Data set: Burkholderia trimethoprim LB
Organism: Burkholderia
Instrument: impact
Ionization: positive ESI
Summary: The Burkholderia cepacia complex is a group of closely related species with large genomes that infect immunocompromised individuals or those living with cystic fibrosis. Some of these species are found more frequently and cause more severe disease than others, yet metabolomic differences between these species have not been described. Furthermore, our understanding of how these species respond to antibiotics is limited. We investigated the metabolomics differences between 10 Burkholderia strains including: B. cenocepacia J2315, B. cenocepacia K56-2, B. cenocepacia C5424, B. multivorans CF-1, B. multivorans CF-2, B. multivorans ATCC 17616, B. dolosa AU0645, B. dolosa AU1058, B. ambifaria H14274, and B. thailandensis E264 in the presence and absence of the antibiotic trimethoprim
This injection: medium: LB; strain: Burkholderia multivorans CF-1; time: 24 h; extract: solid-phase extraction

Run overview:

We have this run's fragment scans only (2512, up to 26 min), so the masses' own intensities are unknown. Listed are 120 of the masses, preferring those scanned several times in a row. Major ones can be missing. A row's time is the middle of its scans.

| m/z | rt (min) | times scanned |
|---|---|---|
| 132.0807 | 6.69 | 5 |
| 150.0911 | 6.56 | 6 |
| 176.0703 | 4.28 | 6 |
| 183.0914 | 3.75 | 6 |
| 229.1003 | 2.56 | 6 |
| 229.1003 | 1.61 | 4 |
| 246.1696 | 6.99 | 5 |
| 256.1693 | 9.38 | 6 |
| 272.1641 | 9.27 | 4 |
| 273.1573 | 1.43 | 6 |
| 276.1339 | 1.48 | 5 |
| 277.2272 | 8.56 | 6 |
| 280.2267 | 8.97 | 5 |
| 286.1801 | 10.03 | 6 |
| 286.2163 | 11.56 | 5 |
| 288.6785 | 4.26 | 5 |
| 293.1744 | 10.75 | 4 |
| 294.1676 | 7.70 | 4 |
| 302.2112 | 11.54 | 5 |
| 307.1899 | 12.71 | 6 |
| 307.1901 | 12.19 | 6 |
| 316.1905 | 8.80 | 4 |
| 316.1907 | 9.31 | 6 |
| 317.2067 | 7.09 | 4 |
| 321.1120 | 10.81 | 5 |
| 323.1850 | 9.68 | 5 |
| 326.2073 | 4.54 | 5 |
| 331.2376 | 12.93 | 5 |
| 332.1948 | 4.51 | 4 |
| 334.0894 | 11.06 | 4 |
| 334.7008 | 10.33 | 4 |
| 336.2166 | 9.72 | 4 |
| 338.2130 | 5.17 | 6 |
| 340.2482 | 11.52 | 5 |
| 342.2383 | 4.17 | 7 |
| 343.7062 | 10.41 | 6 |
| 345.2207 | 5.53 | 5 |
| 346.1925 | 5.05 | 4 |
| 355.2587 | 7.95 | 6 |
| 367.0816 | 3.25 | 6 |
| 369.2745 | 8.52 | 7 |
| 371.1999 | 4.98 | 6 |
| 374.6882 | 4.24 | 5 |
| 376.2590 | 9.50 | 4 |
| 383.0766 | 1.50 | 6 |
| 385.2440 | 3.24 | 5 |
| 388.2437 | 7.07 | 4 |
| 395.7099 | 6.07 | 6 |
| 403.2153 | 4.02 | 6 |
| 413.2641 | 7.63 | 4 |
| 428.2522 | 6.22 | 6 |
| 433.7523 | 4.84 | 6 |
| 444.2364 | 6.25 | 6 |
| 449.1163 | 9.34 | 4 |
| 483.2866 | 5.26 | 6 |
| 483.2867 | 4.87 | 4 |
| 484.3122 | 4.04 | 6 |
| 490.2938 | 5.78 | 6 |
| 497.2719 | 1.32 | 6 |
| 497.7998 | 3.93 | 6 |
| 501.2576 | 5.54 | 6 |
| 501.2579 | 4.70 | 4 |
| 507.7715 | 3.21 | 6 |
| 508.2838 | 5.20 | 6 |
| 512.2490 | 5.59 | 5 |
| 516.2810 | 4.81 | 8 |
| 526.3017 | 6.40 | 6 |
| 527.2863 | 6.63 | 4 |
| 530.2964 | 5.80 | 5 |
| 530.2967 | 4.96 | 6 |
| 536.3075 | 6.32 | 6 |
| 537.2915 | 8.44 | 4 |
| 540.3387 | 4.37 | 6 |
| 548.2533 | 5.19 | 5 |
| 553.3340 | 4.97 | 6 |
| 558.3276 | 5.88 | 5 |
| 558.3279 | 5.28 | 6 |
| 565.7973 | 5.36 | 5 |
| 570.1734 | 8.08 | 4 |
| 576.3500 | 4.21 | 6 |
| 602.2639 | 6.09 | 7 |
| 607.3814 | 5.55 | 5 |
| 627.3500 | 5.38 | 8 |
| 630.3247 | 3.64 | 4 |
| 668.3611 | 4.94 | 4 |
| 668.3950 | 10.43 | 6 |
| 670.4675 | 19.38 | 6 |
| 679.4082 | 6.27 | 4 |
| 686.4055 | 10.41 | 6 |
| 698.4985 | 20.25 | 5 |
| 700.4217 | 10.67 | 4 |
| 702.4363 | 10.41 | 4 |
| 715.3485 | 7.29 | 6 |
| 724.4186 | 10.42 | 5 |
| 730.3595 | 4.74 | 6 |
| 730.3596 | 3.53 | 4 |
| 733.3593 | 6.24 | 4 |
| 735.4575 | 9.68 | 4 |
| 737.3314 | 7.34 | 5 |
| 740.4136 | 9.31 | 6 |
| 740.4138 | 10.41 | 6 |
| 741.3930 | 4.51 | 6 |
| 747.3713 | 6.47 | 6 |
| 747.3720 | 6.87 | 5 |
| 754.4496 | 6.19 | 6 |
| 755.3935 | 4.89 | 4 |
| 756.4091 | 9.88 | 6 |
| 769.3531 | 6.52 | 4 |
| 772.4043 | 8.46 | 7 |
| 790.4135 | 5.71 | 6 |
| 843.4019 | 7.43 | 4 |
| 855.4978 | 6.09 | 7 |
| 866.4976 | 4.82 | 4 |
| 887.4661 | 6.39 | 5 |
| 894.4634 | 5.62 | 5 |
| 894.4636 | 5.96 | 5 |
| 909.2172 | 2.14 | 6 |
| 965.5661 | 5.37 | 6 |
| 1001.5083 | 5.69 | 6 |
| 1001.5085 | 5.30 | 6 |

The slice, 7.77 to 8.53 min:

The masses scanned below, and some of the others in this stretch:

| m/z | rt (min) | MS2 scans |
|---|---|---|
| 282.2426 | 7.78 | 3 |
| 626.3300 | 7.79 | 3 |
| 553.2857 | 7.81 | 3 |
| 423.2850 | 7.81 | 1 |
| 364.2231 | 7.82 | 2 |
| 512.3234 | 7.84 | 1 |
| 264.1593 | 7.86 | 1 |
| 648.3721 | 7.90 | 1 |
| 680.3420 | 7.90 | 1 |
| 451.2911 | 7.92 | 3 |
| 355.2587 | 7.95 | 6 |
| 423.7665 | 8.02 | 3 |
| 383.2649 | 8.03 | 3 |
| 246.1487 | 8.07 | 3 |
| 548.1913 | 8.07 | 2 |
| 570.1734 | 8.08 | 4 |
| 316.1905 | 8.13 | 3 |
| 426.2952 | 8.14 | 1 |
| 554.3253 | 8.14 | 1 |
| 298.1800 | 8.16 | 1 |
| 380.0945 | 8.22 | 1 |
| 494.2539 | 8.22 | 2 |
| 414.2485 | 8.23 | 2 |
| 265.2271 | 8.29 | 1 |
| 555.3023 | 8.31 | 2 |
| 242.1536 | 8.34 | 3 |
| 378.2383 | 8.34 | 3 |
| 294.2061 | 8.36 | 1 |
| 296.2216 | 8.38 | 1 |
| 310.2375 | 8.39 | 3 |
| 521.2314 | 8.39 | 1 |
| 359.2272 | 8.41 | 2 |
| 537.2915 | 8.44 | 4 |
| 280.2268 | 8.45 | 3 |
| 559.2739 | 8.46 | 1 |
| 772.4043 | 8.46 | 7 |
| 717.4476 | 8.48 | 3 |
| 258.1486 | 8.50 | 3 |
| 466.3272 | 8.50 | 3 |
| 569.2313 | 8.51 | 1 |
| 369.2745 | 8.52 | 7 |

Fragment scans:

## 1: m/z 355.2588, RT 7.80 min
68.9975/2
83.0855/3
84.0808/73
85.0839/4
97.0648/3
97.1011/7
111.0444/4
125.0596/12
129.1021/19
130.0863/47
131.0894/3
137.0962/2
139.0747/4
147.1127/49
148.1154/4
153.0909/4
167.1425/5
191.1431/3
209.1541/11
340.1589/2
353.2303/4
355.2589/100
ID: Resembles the [M+H]+ spectrum of FA 13:1 amide of lysine (m/z 341.2799); the precursor differs by +O -H2. Ion C19H35N2O4+, neutral C19H34N2O4. Reads as CH2 oxidized to a carbonyl. The scaffold is a hypothesis.
Peaks:
355.2589 C19H35N2O4+ precursor
209.1541 C13H21O2+
191.1431 C13H19O+
147.1127 C6H15N2O2+
130.0863 C6H12NO2+
129.1021 C6H13N2O+
125.0596 C7H9O2+
111.0444 C6H7O2+
97.1011 C7H13+
97.0648 C6H9O+
84.0808 C5H10N+
83.0855 C6H11+

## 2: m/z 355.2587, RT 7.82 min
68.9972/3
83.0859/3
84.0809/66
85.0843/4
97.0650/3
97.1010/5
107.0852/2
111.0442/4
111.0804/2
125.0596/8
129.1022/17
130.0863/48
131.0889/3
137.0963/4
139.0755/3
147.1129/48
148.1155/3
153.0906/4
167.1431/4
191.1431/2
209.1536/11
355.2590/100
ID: Level 3: related to FA 12:1 amide of lysine, with +CO (+27.9949 Da). So [M+H]+ of C19H34N2O4. Treat the relationship as a lead only.
Peaks:
355.2590 C19H35N2O4+ precursor
209.1536 C13H21O2+
191.1431 C13H19O+
147.1129 C6H15N2O2+
139.0755 C8H11O2+
130.0863 C6H12NO2+
129.1022 C6H13N2O+
111.0804 C7H11O+
107.0852 C8H11+
97.1010 C7H13+
97.0650 C6H9O+
84.0809 C5H10N+
83.0859 C6H11+

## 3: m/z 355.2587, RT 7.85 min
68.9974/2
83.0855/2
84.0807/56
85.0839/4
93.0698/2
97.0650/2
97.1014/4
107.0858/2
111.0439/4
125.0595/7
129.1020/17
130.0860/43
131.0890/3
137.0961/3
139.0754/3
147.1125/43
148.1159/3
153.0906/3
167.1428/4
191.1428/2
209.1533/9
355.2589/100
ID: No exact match. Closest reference: FA 13:1 amide of lysine ([M+H]+ 341.2799), shifted by +13.9793 (+O -H2). Formula C19H34N2O4, [M+H]+. Suggests CH2 oxidized to a carbonyl. The link is tentative.
Peaks:
355.2589 C19H35N2O4+ precursor
209.1533 C13H21O2+
191.1428 C13H19O+
147.1125 C6H15N2O2+
130.0860 C6H12NO2+
129.1020 C6H13N2O+
125.0595 C7H9O2+
111.0439 C6H7O2+
107.0858 C8H11+
97.1014 C7H13+
97.0650 C6H9O+
93.0698 C7H9+
84.0807 C5H10N+
83.0855 C6H11+

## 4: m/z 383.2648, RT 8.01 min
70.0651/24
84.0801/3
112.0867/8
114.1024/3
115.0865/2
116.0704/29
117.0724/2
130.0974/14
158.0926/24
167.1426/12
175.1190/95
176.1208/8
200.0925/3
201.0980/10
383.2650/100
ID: C19H35N4O4+; most likely C19H34N4O4 as [M+H]+. No structure assigned.
Peaks:
383.2650 C19H35N4O4+ precursor
201.0980 C7H13N4O3+
175.1190 C6H15N4O2+
167.1426 C11H19O+
158.0926 C6H12N3O2+
130.0974 C5H12N3O+
116.0704 C5H10NO2+
112.0867 C5H10N3+
70.0651 C4H8N+

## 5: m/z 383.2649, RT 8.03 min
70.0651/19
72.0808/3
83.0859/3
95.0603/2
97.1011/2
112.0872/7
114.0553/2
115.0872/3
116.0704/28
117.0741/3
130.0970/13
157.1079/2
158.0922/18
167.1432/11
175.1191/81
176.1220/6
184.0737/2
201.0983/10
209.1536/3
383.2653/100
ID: C19H35N4O4+; most likely C19H34N4O4 as [M+H]+. No structure assigned.
Peaks:
383.2653 C19H35N4O4+ precursor
201.0983 C7H13N4O3+
175.1191 C6H15N4O2+
167.1432 C11H19O+
158.0922 C6H12N3O2+
130.0970 C5H12N3O+
116.0704 C5H10NO2+
115.0872 C5H11N2O+
112.0872 C5H10N3+
70.0651 C4H8N+

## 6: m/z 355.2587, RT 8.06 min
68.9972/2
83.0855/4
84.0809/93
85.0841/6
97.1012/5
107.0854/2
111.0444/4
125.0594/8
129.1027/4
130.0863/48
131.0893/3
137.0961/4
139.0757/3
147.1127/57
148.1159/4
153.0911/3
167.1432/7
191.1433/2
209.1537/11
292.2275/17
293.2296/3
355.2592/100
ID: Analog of FA 11:1 amide of lysine; mass difference +42.0106, +C2H2O. So [M+H]+ of C19H34N2O4. The formula is firmer than the structure.
Peaks:
355.2592 C19H35N2O4+ precursor
292.2275 C18H30NO2+ loss of CH5NO2
191.1433 C13H19O+
147.1127 C6H15N2O2+
137.0961 C9H13O+
130.0863 C6H12NO2+
129.1027 C6H13N2O+
107.0854 C8H11+
97.1012 C7H13+
84.0809 C5H10N+
83.0855 C6H11+

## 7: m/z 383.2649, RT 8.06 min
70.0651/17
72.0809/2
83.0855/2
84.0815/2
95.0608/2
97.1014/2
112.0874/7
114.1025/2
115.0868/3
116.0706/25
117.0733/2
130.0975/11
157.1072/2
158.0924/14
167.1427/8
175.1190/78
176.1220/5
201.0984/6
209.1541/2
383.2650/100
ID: C19H35N4O4+; most likely C19H34N4O4 as [M+H]+. No structure assigned.
Peaks:
383.2650 C19H35N4O4+ precursor
201.0984 C7H13N4O3+
175.1190 C6H15N4O2+
167.1427 C11H19O+
158.0924 C6H12N3O2+
130.0975 C5H12N3O+
116.0706 C5H10NO2+
112.0874 C5H10N3+
70.0651 C4H8N+

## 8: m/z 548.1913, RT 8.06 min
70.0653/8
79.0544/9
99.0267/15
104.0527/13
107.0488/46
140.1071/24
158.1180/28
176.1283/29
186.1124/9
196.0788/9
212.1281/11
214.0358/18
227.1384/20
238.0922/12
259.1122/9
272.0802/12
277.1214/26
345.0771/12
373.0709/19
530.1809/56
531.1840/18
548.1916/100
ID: C23H38N3O6S3+; most likely C23H37N3O6S3 as [M+H]+. No structure assigned. Likely class: Peptidomimetics.
Peaks:
548.1916 C23H38N3O6S3+ precursor
530.1809 C23H36N3O5S3+ loss of H2O
373.0709 C15H21N2O3S3+
345.0771 C14H21N2O2S3+
259.1122 C19H15O+
238.0922 C9H20NO2S2+
227.1384 C11H19N2O3+
214.0358 C9H12NOS2+
212.1281 C11H18NO3+
196.0788 C10H14NOS+
186.1124 C9H16NO3+
176.1283 C8H18NO3+
158.1180 C8H16NO2+
140.1071 C8H14NO+
107.0488 C7H7O+
104.0527 C4H10NS+
99.0267 C5H7S+
79.0544 C6H7+
70.0653 C4H8N+

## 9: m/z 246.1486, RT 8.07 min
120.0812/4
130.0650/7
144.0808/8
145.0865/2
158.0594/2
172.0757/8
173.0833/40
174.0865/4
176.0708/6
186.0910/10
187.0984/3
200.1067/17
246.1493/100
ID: Composition C15H20NO2+; not identified further.
Peaks:
246.1493 C15H20NO2+ precursor
200.1067 C13H14NO+ loss of C2H6O
186.0910 C12H12NO+ loss of C3H8O
176.0708 C10H10NO2+ loss of C5H10
173.0833 C11H11NO+•
172.0757 C11H10NO+ loss of C4H10O
158.0594 C10H8NO+ loss of C5H12O
144.0808 C10H10N+
130.0650 C9H8N+
120.0812 C8H10N+

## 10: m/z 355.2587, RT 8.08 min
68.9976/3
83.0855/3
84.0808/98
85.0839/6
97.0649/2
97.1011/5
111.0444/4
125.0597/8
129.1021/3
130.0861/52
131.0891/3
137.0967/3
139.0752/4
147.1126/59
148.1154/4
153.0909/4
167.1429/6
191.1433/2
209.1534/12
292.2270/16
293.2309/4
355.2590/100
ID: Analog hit: FA 11:1 amide of lysine | [M+H]+ | delta +42.0106 | +C2H2O. So [M+H]+ of C19H34N2O4. The formula is firmer than the structure.
Peaks:
355.2590 C19H35N2O4+ precursor
292.2270 C18H30NO2+ loss of CH5NO2
191.1433 C13H19O+
147.1126 C6H15N2O2+
137.0967 C9H13O+
130.0861 C6H12NO2+
129.1021 C6H13N2O+
97.1011 C7H13+
84.0808 C5H10N+
83.0855 C6H11+

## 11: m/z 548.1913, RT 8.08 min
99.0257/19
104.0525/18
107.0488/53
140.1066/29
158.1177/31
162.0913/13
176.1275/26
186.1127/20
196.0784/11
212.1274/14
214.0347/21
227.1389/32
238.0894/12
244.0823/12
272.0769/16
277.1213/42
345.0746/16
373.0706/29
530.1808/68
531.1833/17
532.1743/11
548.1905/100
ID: C23H38N3O6S3+; most likely C23H37N3O6S3 as [M+H]+. No structure assigned.
Peaks:
548.1905 C23H38N3O6S3+ precursor
532.1743 C23H36N2O6S3+•
530.1808 C23H36N3O5S3+ loss of H2O
373.0706 C15H21N2O3S3+
345.0746 C14H21N2O2S3+
272.0769 C12H18NO2S2+
238.0894 C12H16NO2S+
227.1389 C11H19N2O3+
212.1274 C11H18NO3+
196.0784 C10H14NOS+
186.1127 C9H16NO3+
176.1275 C8H18NO3+
162.0913 C10H12NO+
158.1177 C8H16NO2+
140.1066 C8H14NO+
107.0488 C7H7O+
104.0525 C4H10NS+
99.0257 C5H7S+

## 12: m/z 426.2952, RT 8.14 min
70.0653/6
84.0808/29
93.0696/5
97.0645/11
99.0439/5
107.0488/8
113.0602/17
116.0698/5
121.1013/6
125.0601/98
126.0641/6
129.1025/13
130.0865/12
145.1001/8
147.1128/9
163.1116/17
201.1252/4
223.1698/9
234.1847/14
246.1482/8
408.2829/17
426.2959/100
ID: Best ion formula, uncertain: C22H40N3O5+.
Peaks:
426.2959 C22H40N3O5+ precursor
234.1847 C15H24NO+
223.1698 C14H23O2+
163.1116 C11H15O+
147.1128 C6H15N2O2+
145.1001 C11H13+
130.0865 C6H12NO2+
129.1025 C6H13N2O+
125.0601 C7H9O2+
121.1013 C9H13+
116.0698 C5H10NO2+
113.0602 C6H9O2+
107.0488 C7H7O+
99.0439 C5H7O2+
97.0645 C6H9O+
93.0696 C7H9+
84.0808 C5H10N+
70.0653 C4H8N+

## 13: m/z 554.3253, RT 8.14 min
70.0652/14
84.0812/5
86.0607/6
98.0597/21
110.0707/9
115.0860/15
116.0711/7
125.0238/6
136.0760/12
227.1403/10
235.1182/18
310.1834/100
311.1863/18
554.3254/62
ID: Low-mass fragments fit 136.0760 C8H10NO+, 125.0238 C6H5O3+, 116.0711 C5H10NO2+, 115.0860 C5H11N2O+, 110.0707 C5H8N3+, 98.0597 C5H8NO+, 84.0812 C5H10N+, 70.0652 C4H8N+.

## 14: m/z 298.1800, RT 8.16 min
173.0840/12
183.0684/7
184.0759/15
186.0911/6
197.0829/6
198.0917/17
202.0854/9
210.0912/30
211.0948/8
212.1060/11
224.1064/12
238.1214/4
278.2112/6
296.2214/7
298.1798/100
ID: Level 4: C19H24NO2+.
Peaks:
298.1798 C19H24NO2+ precursor
224.1064 C15H14NO+ loss of C4H10O
212.1060 C14H14NO+ loss of C5H10O
210.0912 C14H12NO+ loss of C5H12O
202.0854 C12H12NO2+ loss of C7H12
198.0917 C13H12NO+
197.0829 C13H11NO+•
186.0911 C12H12NO+
184.0759 C12H10NO+
183.0684 C12H9NO+•
173.0840 C11H11NO+•

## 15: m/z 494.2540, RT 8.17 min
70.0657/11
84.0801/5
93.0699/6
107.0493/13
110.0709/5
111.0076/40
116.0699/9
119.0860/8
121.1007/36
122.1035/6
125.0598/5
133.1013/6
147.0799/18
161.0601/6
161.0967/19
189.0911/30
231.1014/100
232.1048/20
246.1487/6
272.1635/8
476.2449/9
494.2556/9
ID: Low-mass fragments fit 133.1013 C10H13+, 125.0598 C7H9O2+, 121.1007 C9H13+, 119.0860 C9H11+, 111.0076 C5H3O3+, 110.0709 C5H8N3+, 107.0493 C7H7O+, 93.0699 C7H9+.

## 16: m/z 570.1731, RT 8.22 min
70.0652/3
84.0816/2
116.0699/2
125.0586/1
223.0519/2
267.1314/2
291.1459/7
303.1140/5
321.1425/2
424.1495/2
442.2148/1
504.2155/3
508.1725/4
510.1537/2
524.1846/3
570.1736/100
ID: Appears at about the same time as scan 8, and together they fit one molecule, C23H37N3O6S3, as [M+H]+ there and [M+Na]+ here. [M+Na]+ of C23H37N3O6S3; probably Burkholdac B, CCC(C)C1NC(=O)C2CSSCCC=CC(CC(=O)NC(CCSC)C(=O)N2)OC(=O)CC1O or a near isomer.
Chance of each structure for C23H37N3O6S3 [M+Na]+:
Burkholdac B, CCC(C)C1NC(=O)C2CSSCCC=CC(CC(=O)NC(CCSC)C(=O)N2)OC(=O)CC1O: 28%
CSCCC1NC(=O)CC2C=CCCSSCC(NC1=O)C(=O)NC(CC(C)C)C(O)CC(=O)O2: 11%
none of these: 61%
Peaks:
570.1736 C23H37N3NaO6S3+ precursor
524.1846 C22H35N3NaO6S2+ loss of CH2S
508.1725 C22H35N3NaO3S3+ loss of CH2O3
504.2155 C23H35N3NaO6S+ loss of H2S2
442.2148 C22H33N3NaO3S+
267.1314 C11H20N2NaO4+
116.0699 C5H10NO2+
84.0816 C5H10N+
70.0652 C4H8N+

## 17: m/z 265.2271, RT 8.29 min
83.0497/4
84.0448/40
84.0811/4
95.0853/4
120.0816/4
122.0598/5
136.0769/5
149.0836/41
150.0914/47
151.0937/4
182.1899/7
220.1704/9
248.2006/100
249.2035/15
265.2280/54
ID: Best formula C16H28N2O as [M+H]+; not identified further.
Peaks:
265.2280 C16H29N2O+ precursor
248.2006 C16H26NO+ loss of NH3
220.1704 C14H22NO+ loss of C2H7N
182.1899 C12H24N+ loss of C4H5NO
150.0914 C9H12NO+
149.0836 C9H11NO+•
122.0598 C7H8NO+
84.0811 C5H10N+
84.0448 C4H6NO+

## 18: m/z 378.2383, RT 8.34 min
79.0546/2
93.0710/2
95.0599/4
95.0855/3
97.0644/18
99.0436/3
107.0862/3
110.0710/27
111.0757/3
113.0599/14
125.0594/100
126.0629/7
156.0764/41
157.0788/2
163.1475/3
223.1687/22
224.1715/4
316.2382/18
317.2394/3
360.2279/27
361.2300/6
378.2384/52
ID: C20H32N3O4+; most likely C20H31N3O4 as [M+H]+. No structure assigned.
Peaks:
378.2384 C20H32N3O4+ precursor
360.2279 C20H30N3O3+ loss of H2O
316.2382 C19H30N3O+ loss of CH2O3
223.1687 C14H23O2+
156.0764 C6H10N3O2+
125.0594 C7H9O2+
113.0599 C6H9O2+
110.0710 C5H8N3+
97.0644 C6H9O+

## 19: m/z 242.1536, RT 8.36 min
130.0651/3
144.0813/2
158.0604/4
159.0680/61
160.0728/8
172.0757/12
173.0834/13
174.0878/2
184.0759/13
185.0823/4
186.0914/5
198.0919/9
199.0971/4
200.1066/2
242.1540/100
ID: Composition C16H20NO+; not identified further.
Peaks:
242.1540 C16H20NO+ precursor
198.0919 C13H12NO+ loss of C3H8
186.0914 C12H12NO+ loss of C4H8
184.0759 C12H10NO+ loss of C4H10
173.0834 C11H11NO+•
172.0757 C11H10NO+ loss of C5H10
159.0680 C10H9NO+•
158.0604 C10H8NO+ loss of C6H12
130.0651 C9H8N+

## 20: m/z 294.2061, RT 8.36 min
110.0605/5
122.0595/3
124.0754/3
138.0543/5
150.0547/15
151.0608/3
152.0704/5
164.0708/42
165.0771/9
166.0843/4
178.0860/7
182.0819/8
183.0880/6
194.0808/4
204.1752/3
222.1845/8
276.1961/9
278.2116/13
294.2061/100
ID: C17H28NO3+; most likely C17H27NO3 as [M+H]+. No structure assigned.
Peaks:
294.2061 C17H28NO3+ precursor
276.1961 C17H26NO2+ loss of H2O
222.1845 C14H24NO+ loss of C3H4O2
204.1752 C14H22N+ loss of C3H6O3
194.0808 C10H12NO3+
183.0880 C9H13NO3+•
182.0819 C9H12NO3+
178.0860 C10H12NO2+
164.0708 C9H10NO2+
152.0704 C8H10NO2+
150.0547 C8H8NO2+
138.0543 C7H8NO2+
124.0754 C7H10NO+
122.0595 C7H8NO+
110.0605 C6H8NO+

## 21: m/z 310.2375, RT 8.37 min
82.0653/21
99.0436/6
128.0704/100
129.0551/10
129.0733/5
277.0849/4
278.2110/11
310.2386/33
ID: Best ion formula, uncertain: C18H32NO3+.
Peaks:
310.2386 C18H32NO3+ precursor
278.2110 C17H28NO2+ loss of CH4O
129.0551 C6H9O3+
128.0704 C6H10NO2+
99.0436 C5H7O2+
82.0653 C5H8N+

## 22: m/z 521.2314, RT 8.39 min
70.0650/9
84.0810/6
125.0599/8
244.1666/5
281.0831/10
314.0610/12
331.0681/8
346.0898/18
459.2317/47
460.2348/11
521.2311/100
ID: Low-mass fragments fit 125.0599 C7H9O2+, 84.0810 C5H10N+, 70.0650 C4H8N+.

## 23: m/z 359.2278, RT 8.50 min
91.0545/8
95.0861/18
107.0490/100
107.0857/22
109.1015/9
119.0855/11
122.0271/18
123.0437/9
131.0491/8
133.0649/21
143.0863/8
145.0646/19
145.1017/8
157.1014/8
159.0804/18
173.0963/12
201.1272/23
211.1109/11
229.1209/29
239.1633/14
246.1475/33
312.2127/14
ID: Low-mass fragments fit 157.1014 C12H13+, 145.1017 C11H13+, 123.0437 C7H7O2+, 119.0855 C9H11+, 109.1015 C8H13+, 107.0857 C8H11+, 107.0490 C7H7O+, 95.0861 C7H11+, 91.0545 C7H7+.

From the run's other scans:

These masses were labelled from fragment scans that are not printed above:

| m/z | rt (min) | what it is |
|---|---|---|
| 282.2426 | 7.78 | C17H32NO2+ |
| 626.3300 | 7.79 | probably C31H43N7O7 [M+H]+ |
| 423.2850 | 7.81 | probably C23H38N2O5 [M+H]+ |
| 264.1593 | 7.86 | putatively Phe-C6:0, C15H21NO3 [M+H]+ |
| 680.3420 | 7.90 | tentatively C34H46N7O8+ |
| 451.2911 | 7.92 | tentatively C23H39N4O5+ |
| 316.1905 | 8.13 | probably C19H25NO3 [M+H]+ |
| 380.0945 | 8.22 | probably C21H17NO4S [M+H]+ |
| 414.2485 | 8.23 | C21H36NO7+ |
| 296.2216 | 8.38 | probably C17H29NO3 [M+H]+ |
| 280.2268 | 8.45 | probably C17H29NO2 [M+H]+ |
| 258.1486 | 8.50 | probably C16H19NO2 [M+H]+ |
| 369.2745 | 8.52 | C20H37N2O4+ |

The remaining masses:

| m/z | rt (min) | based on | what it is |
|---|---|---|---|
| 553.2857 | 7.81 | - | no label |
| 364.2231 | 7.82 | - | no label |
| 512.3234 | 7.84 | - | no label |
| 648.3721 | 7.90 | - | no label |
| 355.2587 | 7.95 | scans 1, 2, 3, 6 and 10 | probably C19H34N2O4 [M+H]+ |
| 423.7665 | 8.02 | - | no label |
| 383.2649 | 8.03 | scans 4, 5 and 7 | probably C19H34N4O4 [M+H]+ |
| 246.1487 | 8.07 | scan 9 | C15H20NO2+ |
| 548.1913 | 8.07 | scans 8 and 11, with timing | probably [M+H]+ of the molecule that gives 570.1734 (likely Burkholdac B or an isomer) |
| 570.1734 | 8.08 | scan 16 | likely Burkholdac B or an isomer, C23H37N3O6S3 [M+Na]+ |
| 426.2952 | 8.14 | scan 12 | tentatively C22H40N3O5+ |
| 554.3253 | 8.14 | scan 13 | no label |
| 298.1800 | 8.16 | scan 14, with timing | probably [M+H-H2O]+ of the molecule that gives 316.1905 (C19H25NO3) |
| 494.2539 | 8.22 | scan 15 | no label |
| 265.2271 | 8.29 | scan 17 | probably C16H28N2O [M+H]+ |
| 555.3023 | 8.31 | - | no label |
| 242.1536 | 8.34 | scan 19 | C16H20NO+ |
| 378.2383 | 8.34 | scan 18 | probably C20H31N3O4 [M+H]+ |
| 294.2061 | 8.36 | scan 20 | probably C17H27NO3 [M+H]+ |
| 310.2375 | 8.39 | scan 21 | tentatively C18H32NO3+ |
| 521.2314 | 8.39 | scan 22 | no label |
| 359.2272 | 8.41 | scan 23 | no label |
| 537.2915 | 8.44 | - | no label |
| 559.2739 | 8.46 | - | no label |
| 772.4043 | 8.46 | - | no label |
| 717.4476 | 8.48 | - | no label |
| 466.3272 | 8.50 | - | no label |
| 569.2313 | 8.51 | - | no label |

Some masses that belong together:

- At 8.08 min, 2 masses probably come from one molecule, likely Burkholdac B or an isomer (C23H37N3O6S3): 570.1734 [M+Na]+ and 548.1913 [M+H]+.
- At 8.13 min, 2 masses probably come from one molecule, C19H25NO3: 316.1905 [M+H]+ and 298.1800 [M+H-H2O]+.